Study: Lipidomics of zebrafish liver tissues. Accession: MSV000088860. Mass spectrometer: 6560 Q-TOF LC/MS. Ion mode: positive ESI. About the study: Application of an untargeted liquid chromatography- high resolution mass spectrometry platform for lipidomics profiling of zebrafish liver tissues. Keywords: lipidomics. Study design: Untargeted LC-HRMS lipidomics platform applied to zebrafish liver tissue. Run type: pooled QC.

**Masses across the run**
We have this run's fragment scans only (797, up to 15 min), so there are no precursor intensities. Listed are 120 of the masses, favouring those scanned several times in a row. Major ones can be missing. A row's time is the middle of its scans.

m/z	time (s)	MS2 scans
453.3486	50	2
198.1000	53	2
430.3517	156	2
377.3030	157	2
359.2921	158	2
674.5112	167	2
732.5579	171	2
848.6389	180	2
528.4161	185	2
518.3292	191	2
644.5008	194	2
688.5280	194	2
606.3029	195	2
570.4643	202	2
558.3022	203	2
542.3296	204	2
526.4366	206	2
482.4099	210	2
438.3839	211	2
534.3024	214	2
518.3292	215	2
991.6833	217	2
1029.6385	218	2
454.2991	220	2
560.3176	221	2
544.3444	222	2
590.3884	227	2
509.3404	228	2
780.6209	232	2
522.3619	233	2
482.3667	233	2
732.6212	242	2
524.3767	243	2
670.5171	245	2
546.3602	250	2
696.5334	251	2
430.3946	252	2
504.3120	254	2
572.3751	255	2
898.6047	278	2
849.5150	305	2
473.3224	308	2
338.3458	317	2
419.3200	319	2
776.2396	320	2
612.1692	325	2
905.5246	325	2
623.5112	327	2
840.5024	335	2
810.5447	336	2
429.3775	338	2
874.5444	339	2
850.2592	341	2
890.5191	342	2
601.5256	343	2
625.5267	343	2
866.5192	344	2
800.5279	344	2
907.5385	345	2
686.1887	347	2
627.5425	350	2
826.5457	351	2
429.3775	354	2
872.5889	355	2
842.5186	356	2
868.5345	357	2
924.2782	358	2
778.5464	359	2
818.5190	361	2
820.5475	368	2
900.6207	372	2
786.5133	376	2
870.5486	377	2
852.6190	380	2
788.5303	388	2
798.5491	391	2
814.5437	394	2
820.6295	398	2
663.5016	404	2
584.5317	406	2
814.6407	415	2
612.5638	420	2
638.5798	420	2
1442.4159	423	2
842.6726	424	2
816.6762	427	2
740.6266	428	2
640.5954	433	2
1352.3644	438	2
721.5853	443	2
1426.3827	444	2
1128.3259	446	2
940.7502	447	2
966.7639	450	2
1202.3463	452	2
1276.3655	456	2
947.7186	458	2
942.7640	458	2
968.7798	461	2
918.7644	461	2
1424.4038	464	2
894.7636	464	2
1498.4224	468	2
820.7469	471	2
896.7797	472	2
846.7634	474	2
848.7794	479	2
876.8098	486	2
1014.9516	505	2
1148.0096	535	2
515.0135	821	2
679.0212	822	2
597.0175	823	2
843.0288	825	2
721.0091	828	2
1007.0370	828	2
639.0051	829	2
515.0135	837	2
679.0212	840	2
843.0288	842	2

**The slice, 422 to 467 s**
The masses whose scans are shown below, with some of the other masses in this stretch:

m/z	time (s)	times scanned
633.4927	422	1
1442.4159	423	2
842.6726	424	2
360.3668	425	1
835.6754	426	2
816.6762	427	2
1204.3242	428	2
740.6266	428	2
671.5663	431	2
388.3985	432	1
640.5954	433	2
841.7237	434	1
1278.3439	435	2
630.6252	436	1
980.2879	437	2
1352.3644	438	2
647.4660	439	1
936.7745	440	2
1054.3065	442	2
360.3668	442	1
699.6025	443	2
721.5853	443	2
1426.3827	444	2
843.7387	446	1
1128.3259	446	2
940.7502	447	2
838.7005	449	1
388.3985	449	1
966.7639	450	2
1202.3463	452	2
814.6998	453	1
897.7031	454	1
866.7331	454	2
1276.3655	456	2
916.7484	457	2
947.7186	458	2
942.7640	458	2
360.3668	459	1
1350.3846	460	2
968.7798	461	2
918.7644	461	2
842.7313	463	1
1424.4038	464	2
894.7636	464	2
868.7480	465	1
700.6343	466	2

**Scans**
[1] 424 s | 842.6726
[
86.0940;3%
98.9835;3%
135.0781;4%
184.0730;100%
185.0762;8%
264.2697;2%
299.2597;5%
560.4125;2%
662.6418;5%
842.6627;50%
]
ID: Level 3: PC 40:2 | C48H92NO8P | [M+H]+. Only the total of carbons and double bonds is known.
Peak formulas, by exact mass: 842.6627 precursor | 662.6418 C43H84NO3+ | 184.0730 C5H15NO4P+

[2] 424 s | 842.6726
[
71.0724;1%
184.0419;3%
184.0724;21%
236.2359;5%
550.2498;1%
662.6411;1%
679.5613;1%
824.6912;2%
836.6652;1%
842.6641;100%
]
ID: Level 3: PC 40:2 | C48H92NO8P | [M+H]+.
Peak formulas, by exact mass: 842.6641 precursor | 662.6411 C43H84NO3+ | 236.2359 C16H30N+ | 184.0724 C5H15NO4P+

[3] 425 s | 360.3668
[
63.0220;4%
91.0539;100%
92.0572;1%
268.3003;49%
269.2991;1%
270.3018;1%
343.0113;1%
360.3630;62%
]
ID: [M]+ of C25H46N: Cetalkonium, CCCCCCCCCCCCCCCC[N+](C)(C)Cc1ccccc1, or an isomer much like it.
Peak formulas, by exact mass: 360.3630 precursor | 268.3003 C18H38N+ (loss of C7H8) | 91.0539 C7H7+ | 63.0220 C5H3+

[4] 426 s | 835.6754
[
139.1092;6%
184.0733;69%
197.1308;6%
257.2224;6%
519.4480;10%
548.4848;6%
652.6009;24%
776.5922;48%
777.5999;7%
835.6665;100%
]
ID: Composition C47H93N2NaO6P+; not identified further.
Peak formulas, by exact mass: 835.6665 precursor | 776.5922 C44H84NNaO6P+ (loss of C3H9N) | 139.1092 C7H16NaO+

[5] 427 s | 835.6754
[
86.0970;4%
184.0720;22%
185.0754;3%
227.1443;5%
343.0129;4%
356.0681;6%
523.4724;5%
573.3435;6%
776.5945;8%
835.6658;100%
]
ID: Likely formula C49H91N2O6P ([M+H]+, ion C49H92N2O6P+).
Peak formulas, by exact mass: 835.6658 precursor | 776.5945 C46H83NO6P+ (loss of C3H9N) | 227.1443 C16H19O+ | 184.0720 C5H15NO4P+ | 86.0970 C5H12N+

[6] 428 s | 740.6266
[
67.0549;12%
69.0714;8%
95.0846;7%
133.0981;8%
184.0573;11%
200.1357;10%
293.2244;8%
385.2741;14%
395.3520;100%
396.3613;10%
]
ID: Likely formula C47H78O5 ([M+NH4]+, ion C47H82NO5+).
Peak formulas, by exact mass: 396.3613 C28H46N+ | 395.3520 C25H47O3+ | 385.2741 C25H37O3+ | 293.2244 C22H29+ | 95.0846 C7H11+ | 67.0549 C5H7+

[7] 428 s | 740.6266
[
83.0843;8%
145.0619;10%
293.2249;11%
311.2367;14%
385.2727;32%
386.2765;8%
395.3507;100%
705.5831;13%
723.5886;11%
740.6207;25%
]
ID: Fragments are those of a diacylglycerol. Mass fits DG 22:1_22:6, C47H78O5, as [M+NH4]+.
Peak formulas, by exact mass: 740.6207 precursor | 723.5886 C47H79O5+ (loss of NH3) | 705.5831 C47H77O4+ (loss of H2O + NH3) | 395.3507 C25H47O3+ | 385.2727 C25H37O3+ | 311.2367 C22H31O+ | 293.2249 C22H29+

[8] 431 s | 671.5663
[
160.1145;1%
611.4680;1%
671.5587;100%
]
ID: Ion formula probably C41H76NaO5+. This scan alone may not settle the call.

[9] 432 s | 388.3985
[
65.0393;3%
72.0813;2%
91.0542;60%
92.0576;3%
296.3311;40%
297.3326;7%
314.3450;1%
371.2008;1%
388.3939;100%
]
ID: [M]+ of C27H50N: N-Benzyldimethylstearyl ammonium, CCCCCCCCCCCCCCCCCC[N+](C)(C)Cc1ccccc1, or an isomer much like it.
Peak formulas, by exact mass: 388.3939 precursor | 296.3311 C20H42N+ (loss of C7H8) | 91.0542 C7H7+ | 65.0393 C5H5+

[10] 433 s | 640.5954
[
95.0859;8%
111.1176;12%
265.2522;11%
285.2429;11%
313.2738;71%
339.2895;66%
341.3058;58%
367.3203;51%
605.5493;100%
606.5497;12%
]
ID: DG 36:1, C39H74O5, [M+NH4]+; diacylglycerol by its class-specific fragments.
Peak formulas, by exact mass: 605.5493 C39H73O4+ (loss of H2O + NH3) | 367.3203 C23H43O3+ | 341.3058 C21H41O3+ | 339.2895 C21H39O3+ | 313.2738 C19H37O3+ | 285.2429 C17H33O3+ | 265.2522 C18H33O+ | 111.1176 C8H15+ | 95.0859 C7H11+

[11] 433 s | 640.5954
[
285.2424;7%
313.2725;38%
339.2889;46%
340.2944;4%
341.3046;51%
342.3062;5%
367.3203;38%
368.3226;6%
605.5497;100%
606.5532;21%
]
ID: [M+NH4]+ of DG 36:1, C39H74O5 (rule-based lipid annotation).
Peak formulas, by exact mass: 605.5497 C39H73O4+ (loss of H2O + NH3) | 367.3203 C23H43O3+ | 341.3046 C21H41O3+ | 339.2889 C21H39O3+ | 313.2725 C19H37O3+ | 285.2424 C17H33O3+

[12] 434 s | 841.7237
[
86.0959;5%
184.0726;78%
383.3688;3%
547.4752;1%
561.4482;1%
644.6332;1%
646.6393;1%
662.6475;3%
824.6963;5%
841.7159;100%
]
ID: SM 44:2;O2, C49H97N2O6P, [M+H]+; sphingomyelin by its class-specific fragments.
Peak formulas, by exact mass: 841.7159 precursor | 184.0726 C5H15NO4P+ | 86.0959 C5H12N+

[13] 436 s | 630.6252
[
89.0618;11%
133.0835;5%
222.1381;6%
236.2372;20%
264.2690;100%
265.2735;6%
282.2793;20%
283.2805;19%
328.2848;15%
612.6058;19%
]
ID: Level 3: Cer 18:1;O2/24:1 | C42H81NO3 | [M+H-H2O]+.
Peak formulas, by exact mass: 612.6058 C42H78NO+ (loss of H2O) | 282.2793 C18H36NO+ | 264.2690 C18H34N+ | 236.2372 C16H30N+

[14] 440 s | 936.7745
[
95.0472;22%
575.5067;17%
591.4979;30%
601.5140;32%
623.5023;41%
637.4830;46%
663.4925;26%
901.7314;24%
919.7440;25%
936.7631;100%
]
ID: Ion formula probably C59H102NO7+.
Peak formulas, by exact mass: 936.7631 precursor | 901.7314 C59H97O6+ (loss of H2O + NH3) | 637.4830 C41H65O5+ | 623.5023 C41H67O4+ | 591.4979 C37H67O5+ | 575.5067 C40H65NO+•

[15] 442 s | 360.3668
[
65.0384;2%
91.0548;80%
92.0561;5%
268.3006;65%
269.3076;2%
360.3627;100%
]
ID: [M]+ of C25H46N: Cetalkonium, CCCCCCCCCCCCCCCC[N+](C)(C)Cc1ccccc1, or an isomer much like it.
Peak formulas, by exact mass: 360.3627 precursor | 268.3006 C18H38N+ (loss of C7H8) | 91.0548 C7H7+

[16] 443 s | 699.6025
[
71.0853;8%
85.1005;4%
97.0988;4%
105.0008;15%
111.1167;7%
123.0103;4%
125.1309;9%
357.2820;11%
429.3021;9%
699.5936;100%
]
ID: Ion formula probably C42H83O5S+. This scan alone may not settle the call.
Ranked candidates for C42H82O5S [M+H]+: octadecyl 3-(3-octadecoxy-3-oxopropyl)sulfinylpropanoate, CCCCCCCCCCCCCCCCCCOC(=O)CCS(=O)CCC(=O)OCCCCCCCCCCCCCCCCCC 17% | not listed 83%
Peak formulas, by exact mass: 699.5936 precursor | 429.3021 C24H45O4S+ | 357.2820 C21H41O2S+ | 123.0103 C3H7O3S+ | 111.1167 C8H15+ | 105.0008 C3H5O2S+ | 85.1005 C6H13+ | 71.0853 C5H11+

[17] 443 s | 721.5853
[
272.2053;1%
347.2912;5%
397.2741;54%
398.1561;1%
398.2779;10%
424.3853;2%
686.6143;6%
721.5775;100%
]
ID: Ion formula probably C42H82NaO5S+. This ion alone may not settle the call.
Peak formulas, by exact mass: 721.5775 precursor | 347.2912 C21H40NaO2+

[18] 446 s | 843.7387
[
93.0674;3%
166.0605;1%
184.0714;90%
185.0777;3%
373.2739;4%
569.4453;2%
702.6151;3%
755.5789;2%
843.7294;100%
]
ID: Lipid: SM 44:1;O2 (C49H99N2O6P, [M+H]+). Only the total of carbons and double bonds is known.

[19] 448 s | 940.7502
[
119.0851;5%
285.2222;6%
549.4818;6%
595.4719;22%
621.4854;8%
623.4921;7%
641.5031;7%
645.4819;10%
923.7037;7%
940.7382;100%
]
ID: Ion formula probably C61H98NO6+.
Peak formulas, by exact mass: 940.7382 precursor | 641.5031 C40H67NO5+• | 623.4921 C40H65NO4+• | 621.4854 C41H65O4+ | 595.4719 C39H63O4+ | 285.2222 C20H29O+ | 119.0851 C9H11+

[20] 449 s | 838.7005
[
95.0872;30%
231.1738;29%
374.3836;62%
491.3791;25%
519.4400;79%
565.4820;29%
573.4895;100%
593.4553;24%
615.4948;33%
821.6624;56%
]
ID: Composition C53H92NO6+; not identified further.
Peak formulas, by exact mass: 821.6624 C53H89O6+ (loss of NH3) | 615.4948 C39H67O5+ | 593.4553 C39H61O4+ | 565.4820 C35H65O5+ | 519.4400 C33H59O4+ | 231.1738 C16H23O+

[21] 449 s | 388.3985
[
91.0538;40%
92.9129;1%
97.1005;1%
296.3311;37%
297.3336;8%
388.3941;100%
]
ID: [M]+ of C27H50N: N-Benzyldimethylstearyl ammonium, CCCCCCCCCCCCCCCCCC[N+](C)(C)Cc1ccccc1, or an isomer much like it.
Peak formulas, by exact mass: 388.3941 precursor | 296.3311 C20H42N+ (loss of C7H8) | 91.0538 C7H7+

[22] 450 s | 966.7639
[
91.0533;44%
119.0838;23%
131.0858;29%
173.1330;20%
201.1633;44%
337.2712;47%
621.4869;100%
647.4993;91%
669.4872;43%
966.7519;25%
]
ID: Level 3: TG 60:13 | C63H96O6 | [M+NH4]+. Only the total of carbons and double bonds is known.
Peak formulas, by exact mass: 966.7519 precursor | 669.4872 C45H65O4+ | 647.4993 C43H67O4+ | 621.4869 C41H65O4+ | 337.2712 C21H37O3+ | 201.1633 C15H21+ | 173.1330 C13H17+ | 131.0858 C10H11+ | 91.0533 C7H7+

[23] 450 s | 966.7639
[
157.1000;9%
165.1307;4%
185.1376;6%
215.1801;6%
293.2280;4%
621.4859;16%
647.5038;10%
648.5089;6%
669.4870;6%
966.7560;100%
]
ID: [M+NH4]+ of TG 60:13, C63H96O6 (rule-based lipid annotation).
Peak formulas, by exact mass: 966.7560 precursor | 669.4870 C45H65O4+ | 647.5038 C43H67O4+ | 621.4859 C41H65O4+ | 293.2280 C22H29+ | 215.1801 C16H23+ | 157.1000 C12H13+

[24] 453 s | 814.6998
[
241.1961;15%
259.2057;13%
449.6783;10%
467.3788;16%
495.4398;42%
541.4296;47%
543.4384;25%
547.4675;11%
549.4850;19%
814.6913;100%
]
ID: Composition C51H92NO6+; not identified further.
Peak formulas, by exact mass: 814.6913 precursor | 549.4850 C35H65O4+ | 543.4384 C35H59O4+ | 495.4398 C31H59O4+ | 259.2057 C18H27O+ | 241.1961 C18H25+

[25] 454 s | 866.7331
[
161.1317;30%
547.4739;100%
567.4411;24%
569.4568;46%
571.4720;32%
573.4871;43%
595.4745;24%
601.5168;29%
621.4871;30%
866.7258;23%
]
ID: Composition C55H96NO6+; not identified further.
Peak formulas, by exact mass: 866.7258 precursor | 621.4871 C41H65O4+ | 601.5168 C39H69O4+ | 595.4745 C39H63O4+ | 573.4871 C37H65O4+ | 571.4720 C37H63O4+ | 569.4568 C37H61O4+ | 567.4411 C37H59O4+ | 161.1317 C12H17+

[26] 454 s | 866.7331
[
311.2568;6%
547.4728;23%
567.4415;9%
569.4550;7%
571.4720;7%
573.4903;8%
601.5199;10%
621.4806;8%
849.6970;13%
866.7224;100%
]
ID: Composition C55H96NO6+; not identified further.
Peak formulas, by exact mass: 866.7224 precursor | 849.6970 C55H93O6+ (loss of NH3) | 601.5199 C39H69O4+ | 571.4720 C37H63O4+ | 569.4550 C37H61O4+ | 567.4415 C37H59O4+ | 547.4728 C35H63O4+ | 311.2568 C19H35O3+

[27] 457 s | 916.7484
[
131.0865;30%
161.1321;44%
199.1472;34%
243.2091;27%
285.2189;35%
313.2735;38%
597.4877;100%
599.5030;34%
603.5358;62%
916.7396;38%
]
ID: triacylglycerol; TG 56:10; C59H94O6; [M+NH4]+. Only the total of carbons and double bonds is known.
Peak formulas, by exact mass: 916.7396 precursor | 603.5358 C39H71O4+ | 599.5030 C39H67O4+ | 597.4877 C39H65O4+ | 313.2735 C19H37O3+ | 243.2091 C18H27+ | 199.1472 C15H19+ | 161.1321 C12H17+ | 131.0865 C10H11+

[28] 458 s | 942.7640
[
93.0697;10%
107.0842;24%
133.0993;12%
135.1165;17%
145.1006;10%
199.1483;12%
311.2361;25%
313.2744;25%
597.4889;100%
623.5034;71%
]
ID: Lipid: TG 58:11 (C61H96O6, [M+NH4]+).
Peak formulas, by exact mass: 623.5034 C41H67O4+ | 597.4889 C39H65O4+ | 313.2744 C19H37O3+ | 311.2361 C22H31O+ | 199.1483 C15H19+ | 145.1006 C11H13+ | 135.1165 C10H15+ | 93.0697 C7H9+

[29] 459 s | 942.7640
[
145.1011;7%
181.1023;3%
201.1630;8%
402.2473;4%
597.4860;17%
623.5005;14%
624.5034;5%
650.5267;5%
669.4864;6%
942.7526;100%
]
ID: Composition C61H100NO6+; not identified further.
Peak formulas, by exact mass: 942.7526 precursor | 669.4864 C45H65O4+ | 650.5267 C46H68NO+ | 623.5005 C41H67O4+ | 597.4860 C39H65O4+ | 201.1630 C15H21+ | 145.1011 C11H13+

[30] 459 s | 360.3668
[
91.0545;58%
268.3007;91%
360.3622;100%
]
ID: [M]+ of C25H46N: Cetalkonium, CCCCCCCCCCCCCCCC[N+](C)(C)Cc1ccccc1, or an isomer much like it.
Ranked candidates for C25H46N [M]+: Cetalkonium, CCCCCCCCCCCCCCCC[N+](C)(C)Cc1ccccc1 46% | not listed 54%
Peak formulas, by exact mass: 360.3622 precursor | 268.3007 C18H38N+ (loss of C7H8) | 91.0545 C7H7+

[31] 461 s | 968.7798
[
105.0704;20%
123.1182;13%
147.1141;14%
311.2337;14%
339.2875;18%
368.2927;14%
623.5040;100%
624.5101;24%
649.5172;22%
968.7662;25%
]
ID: Lipid: TG 60:12 (C63H98O6, [M+NH4]+).
Peak formulas, by exact mass: 968.7662 precursor | 649.5172 C43H69O4+ | 623.5040 C41H67O4+ | 368.2927 C25H38NO+ | 339.2875 C21H39O3+ | 105.0704 C8H9+

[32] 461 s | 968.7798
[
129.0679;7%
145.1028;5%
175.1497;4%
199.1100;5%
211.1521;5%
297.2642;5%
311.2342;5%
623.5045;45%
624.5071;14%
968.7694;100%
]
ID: Likely formula C63H98O6 ([M+NH4]+, ion C63H102NO6+).
Peak formulas, by exact mass: 968.7694 precursor | 623.5045 C41H67O4+

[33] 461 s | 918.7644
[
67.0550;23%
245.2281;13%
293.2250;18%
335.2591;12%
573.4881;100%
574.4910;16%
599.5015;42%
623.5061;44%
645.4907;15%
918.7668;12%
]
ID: triacylglycerol; TG 56:9; C59H96O6; [M+NH4]+. Sum composition; the individual chains are not resolved.
Peak formulas, by exact mass: 645.4907 C43H65O4+ | 623.5061 C41H67O4+ | 599.5015 C39H67O4+ | 573.4881 C37H65O4+ | 335.2591 C21H35O3+ | 293.2250 C22H29+ | 67.0550 C5H7+

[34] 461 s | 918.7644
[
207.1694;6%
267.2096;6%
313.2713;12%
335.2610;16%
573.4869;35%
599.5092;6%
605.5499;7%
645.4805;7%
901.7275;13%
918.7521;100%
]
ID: Composition C59H100NO6+; not identified further.
Peak formulas, by exact mass: 918.7521 precursor | 901.7275 C59H97O6+ (loss of NH3) | 605.5499 C39H73O4+ | 573.4869 C37H65O4+ | 335.2610 C24H33N+• | 313.2713 C19H37O3+ | 267.2096 C20H27+

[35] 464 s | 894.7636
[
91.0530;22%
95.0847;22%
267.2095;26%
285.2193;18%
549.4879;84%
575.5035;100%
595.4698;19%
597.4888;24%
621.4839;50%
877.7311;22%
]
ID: Level 3: TG 54:7 | C57H96O6 | [M+NH4]+. Only the total of carbons and double bonds is known.
Peak formulas, by exact mass: 877.7311 C57H97O6+ (loss of NH3) | 621.4839 C41H65O4+ | 597.4888 C39H65O4+ | 595.4698 C39H63O4+ | 575.5035 C37H67O4+ | 549.4879 C35H65O4+ | 285.2193 C20H29O+ | 267.2095 C20H27+ | 95.0847 C7H11+

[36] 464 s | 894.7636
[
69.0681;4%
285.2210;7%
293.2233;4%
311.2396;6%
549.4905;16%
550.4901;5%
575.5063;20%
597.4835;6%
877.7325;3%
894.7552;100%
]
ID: Composition C57H100NO6+; not identified further.
Peak formulas, by exact mass: 894.7552 precursor | 877.7325 C57H97O6+ (loss of NH3) | 597.4835 C39H65O4+ | 285.2210 C20H29O+

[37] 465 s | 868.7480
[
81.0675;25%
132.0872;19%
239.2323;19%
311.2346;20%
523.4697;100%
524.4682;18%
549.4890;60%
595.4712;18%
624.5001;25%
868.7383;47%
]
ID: Composition C55H98NO6+; not identified further.
Peak formulas, by exact mass: 868.7383 precursor | 624.5001 C40H66NO4+ | 595.4712 C39H63O4+ | 549.4890 C35H65O4+ | 524.4682 C32H62NO4+ | 523.4697 C33H63O4+ | 311.2346 C22H31O+

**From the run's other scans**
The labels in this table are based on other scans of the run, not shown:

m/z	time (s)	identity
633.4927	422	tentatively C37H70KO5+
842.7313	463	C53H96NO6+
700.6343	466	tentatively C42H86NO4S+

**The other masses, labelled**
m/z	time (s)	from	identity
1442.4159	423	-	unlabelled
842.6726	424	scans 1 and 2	PC 40:2, C48H92NO8P [M+H]+
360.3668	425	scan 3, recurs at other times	Cetalkonium or an isomer, C25H46N [M]+, usually a lab contaminant (perhaps background, or a peak's tail)
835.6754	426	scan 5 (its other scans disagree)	probably C49H91N2O6P [M+H]+
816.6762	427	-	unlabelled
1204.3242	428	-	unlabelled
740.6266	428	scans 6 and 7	DG 22:1_22:6, C47H78O5 [M+NH4]+
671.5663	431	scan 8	tentatively C41H76NaO5+
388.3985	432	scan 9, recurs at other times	N-Benzyldimethylstearyl ammonium or an isomer, C27H50N [M]+, usually a lab contaminant (perhaps background, or a peak's tail)
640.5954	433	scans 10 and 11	DG 36:1, C39H74O5 [M+NH4]+
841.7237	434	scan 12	SM 44:2;O2, C49H97N2O6P [M+H]+
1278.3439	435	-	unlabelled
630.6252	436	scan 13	Cer 18:1;O2/24:1, C42H81NO3 [M+H-H2O]+
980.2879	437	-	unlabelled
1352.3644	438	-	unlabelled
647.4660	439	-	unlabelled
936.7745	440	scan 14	tentatively C59H102NO7+
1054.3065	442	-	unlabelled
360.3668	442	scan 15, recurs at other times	Cetalkonium or an isomer, C25H46N [M]+, usually a lab contaminant (perhaps background, or a peak's tail)
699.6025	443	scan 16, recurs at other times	tentatively C42H83O5S+ (perhaps background, or a peak's tail)
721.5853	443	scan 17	tentatively C42H82NaO5S+
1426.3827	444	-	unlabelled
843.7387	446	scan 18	SM 44:1;O2, C49H99N2O6P [M+H]+
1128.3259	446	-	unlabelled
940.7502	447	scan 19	tentatively C61H98NO6+
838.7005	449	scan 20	C53H92NO6+
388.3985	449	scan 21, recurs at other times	N-Benzyldimethylstearyl ammonium or an isomer, C27H50N [M]+, usually a lab contaminant (perhaps background, or a peak's tail)
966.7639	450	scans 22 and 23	TG 60:13, C63H96O6 [M+NH4]+
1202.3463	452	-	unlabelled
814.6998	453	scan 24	C51H92NO6+
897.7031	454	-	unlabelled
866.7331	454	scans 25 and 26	C55H96NO6+
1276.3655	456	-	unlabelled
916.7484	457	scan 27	TG 56:10, C59H94O6 [M+NH4]+
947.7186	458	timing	probably [M+Na]+ of the molecule that gives 942.7640 (TG 58:11)
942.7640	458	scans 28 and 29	TG 58:11, C61H96O6 [M+NH4]+
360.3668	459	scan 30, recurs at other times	Cetalkonium or an isomer, C25H46N [M]+, usually a lab contaminant (perhaps background, or a peak's tail)
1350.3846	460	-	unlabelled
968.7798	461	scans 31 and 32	TG 60:12, C63H98O6 [M+NH4]+
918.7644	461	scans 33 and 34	TG 56:9, C59H96O6 [M+NH4]+
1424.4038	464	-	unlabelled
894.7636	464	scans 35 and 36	TG 54:7, C57H96O6 [M+NH4]+
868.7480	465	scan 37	C55H98NO6+

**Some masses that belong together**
- At 458 s, 2 masses probably come from one molecule, TG 58:11 (C61H96O6): 942.7640 [M+NH4]+ and 947.7186 [M+Na]+.